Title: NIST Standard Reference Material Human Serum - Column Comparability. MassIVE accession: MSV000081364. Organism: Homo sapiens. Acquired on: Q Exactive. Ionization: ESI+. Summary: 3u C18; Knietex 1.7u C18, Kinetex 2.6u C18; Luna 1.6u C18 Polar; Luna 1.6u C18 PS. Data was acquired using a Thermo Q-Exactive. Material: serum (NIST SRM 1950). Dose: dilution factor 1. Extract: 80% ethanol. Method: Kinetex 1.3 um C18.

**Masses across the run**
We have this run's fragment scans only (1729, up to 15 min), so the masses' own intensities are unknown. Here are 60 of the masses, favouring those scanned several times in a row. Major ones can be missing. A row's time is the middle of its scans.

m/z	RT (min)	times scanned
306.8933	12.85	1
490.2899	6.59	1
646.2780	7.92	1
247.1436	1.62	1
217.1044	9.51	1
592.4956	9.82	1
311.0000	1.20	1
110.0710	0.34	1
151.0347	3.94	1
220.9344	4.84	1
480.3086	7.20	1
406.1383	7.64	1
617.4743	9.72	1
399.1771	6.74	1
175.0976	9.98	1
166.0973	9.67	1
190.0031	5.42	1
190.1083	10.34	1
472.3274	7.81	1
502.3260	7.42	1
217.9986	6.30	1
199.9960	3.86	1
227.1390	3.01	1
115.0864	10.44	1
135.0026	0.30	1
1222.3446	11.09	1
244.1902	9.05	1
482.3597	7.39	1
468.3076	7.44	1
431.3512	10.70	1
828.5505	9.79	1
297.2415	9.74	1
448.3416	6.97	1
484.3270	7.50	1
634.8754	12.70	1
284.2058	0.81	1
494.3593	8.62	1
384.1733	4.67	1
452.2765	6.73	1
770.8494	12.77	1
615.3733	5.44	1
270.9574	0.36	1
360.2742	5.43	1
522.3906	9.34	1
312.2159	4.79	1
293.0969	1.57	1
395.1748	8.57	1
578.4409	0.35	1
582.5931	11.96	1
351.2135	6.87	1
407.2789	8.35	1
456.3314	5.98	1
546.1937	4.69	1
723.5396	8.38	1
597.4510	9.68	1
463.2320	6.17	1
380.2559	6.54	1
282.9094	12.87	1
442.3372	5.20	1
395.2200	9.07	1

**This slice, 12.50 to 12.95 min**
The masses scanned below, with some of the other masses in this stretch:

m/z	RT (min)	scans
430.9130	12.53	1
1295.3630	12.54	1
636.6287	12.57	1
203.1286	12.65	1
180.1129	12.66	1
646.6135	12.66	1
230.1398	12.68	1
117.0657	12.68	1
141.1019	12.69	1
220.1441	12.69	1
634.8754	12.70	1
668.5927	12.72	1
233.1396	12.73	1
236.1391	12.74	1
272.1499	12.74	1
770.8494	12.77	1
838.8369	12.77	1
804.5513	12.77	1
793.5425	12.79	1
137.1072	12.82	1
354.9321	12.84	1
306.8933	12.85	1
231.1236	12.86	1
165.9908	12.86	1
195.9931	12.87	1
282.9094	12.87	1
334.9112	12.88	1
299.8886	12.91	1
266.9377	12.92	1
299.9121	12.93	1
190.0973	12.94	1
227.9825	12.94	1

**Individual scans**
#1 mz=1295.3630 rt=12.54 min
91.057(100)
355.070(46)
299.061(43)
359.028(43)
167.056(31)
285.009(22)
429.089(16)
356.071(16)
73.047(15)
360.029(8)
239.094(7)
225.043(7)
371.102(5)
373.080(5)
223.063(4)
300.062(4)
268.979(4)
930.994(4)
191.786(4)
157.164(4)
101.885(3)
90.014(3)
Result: Reads as siloxane background ion. Confidence 0.95.

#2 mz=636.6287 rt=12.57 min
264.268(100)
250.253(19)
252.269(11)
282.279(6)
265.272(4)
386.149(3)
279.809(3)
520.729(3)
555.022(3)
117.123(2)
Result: Fragments are those of a ceramide. Mass fits Cer 18:1;O2/23:0, C41H81NO3, as [M+H]+.

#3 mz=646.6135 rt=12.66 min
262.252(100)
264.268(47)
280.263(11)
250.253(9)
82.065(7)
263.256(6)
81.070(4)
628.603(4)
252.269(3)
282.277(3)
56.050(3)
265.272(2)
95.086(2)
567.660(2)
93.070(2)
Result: Assigned ions: 280.263 C18H34NO+, 264.268 C18H34N+, 262.252 C18H32N+, 250.253 C17H32N+. Fragments are those of a ceramide. Mass fits Cer 42:3;O2, C42H79NO3, as [M+H]+.

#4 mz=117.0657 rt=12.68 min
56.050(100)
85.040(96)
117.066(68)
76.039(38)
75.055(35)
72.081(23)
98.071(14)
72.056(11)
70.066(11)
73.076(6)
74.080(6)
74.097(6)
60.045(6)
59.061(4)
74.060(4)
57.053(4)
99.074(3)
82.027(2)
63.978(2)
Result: Ion formula C4H9N2O2+; adduct and structure open. Confidence 1.00.

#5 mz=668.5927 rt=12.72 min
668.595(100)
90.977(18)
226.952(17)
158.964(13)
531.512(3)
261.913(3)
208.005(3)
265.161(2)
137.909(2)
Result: Ion formula C42H79NNaO3+; adduct and structure open. Another ion of the same compound would help confirm this.

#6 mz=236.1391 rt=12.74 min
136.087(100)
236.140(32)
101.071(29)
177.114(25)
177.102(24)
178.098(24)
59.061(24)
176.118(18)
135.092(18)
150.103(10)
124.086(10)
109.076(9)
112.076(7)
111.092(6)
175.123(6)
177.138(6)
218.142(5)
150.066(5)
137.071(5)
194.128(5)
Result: C12H18N3O2+; most likely C12H17N3O2 as [M+H]+. No structure assigned. Confidence 0.88.

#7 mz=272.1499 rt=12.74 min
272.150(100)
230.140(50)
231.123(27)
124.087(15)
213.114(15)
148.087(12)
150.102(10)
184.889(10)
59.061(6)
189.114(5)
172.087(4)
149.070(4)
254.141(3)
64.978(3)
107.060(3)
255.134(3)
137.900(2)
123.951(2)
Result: Ion formula C14H18N5O+; adduct and structure open. Another ion of the same compound would help confirm this. Confidence 0.95.

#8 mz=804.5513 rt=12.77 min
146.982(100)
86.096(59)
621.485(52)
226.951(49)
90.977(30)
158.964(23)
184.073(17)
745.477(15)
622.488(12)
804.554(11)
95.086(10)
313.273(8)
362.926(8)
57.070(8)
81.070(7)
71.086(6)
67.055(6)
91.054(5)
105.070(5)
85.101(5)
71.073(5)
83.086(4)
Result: Ion formula C44H80NNaO8P+; adduct and structure open. Confidence 1.00. Likely class: Glycerophospholipids.

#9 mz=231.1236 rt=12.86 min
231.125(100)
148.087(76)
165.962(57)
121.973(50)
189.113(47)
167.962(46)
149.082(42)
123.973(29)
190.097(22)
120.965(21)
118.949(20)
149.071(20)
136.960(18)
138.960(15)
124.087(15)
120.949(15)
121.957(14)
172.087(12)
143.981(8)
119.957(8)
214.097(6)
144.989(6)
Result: Ion formula probably C12H15N4O+. A better scan would help confirm this.

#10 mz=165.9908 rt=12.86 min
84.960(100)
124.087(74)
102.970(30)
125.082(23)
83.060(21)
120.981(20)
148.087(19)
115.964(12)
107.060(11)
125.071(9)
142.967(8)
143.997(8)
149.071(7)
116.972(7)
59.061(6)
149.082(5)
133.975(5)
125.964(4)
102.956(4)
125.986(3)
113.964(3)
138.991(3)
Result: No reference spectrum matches. Formula: undetermined.

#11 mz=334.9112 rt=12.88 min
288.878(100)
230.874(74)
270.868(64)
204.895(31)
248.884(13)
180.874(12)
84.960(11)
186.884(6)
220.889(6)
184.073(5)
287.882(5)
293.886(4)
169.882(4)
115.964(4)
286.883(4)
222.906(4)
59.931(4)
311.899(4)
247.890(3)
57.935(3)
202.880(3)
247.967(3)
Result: Reads as inorganic or metal-containing ion. Confidence 0.80.

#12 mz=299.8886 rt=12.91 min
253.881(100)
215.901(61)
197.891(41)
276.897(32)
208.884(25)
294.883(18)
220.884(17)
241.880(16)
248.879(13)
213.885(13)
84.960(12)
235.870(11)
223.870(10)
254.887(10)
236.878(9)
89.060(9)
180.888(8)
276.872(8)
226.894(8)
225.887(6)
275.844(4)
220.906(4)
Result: Reads as inorganic or metal-containing ion. Confidence 0.80.

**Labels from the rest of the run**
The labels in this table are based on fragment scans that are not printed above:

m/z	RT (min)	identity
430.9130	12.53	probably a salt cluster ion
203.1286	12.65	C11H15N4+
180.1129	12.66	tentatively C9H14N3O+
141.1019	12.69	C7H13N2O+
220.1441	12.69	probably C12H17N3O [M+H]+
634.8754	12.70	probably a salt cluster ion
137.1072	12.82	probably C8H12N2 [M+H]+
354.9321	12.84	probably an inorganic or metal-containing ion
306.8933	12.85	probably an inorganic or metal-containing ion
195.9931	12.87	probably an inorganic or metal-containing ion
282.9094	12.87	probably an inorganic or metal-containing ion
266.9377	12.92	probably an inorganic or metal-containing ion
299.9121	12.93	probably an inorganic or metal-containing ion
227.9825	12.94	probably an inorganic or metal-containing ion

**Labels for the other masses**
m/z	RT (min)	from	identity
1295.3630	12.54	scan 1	probably a siloxane background ion
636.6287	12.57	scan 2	Cer 18:1;O2/23:0, C41H81NO3 [M+H]+
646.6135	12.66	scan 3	Cer 42:3;O2, C42H79NO3 [M+H]+
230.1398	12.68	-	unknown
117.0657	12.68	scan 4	C4H9N2O2+
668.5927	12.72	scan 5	probably C42H79NNaO3+
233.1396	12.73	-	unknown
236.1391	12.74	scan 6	probably C12H17N3O2 [M+H]+
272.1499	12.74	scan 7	probably C14H18N5O+
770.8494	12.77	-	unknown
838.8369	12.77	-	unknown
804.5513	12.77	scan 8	C44H80NNaO8P+
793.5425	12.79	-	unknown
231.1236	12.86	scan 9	tentatively C12H15N4O+
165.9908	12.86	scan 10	unknown
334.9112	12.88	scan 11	probably an inorganic or metal-containing ion
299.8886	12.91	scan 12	probably an inorganic or metal-containing ion
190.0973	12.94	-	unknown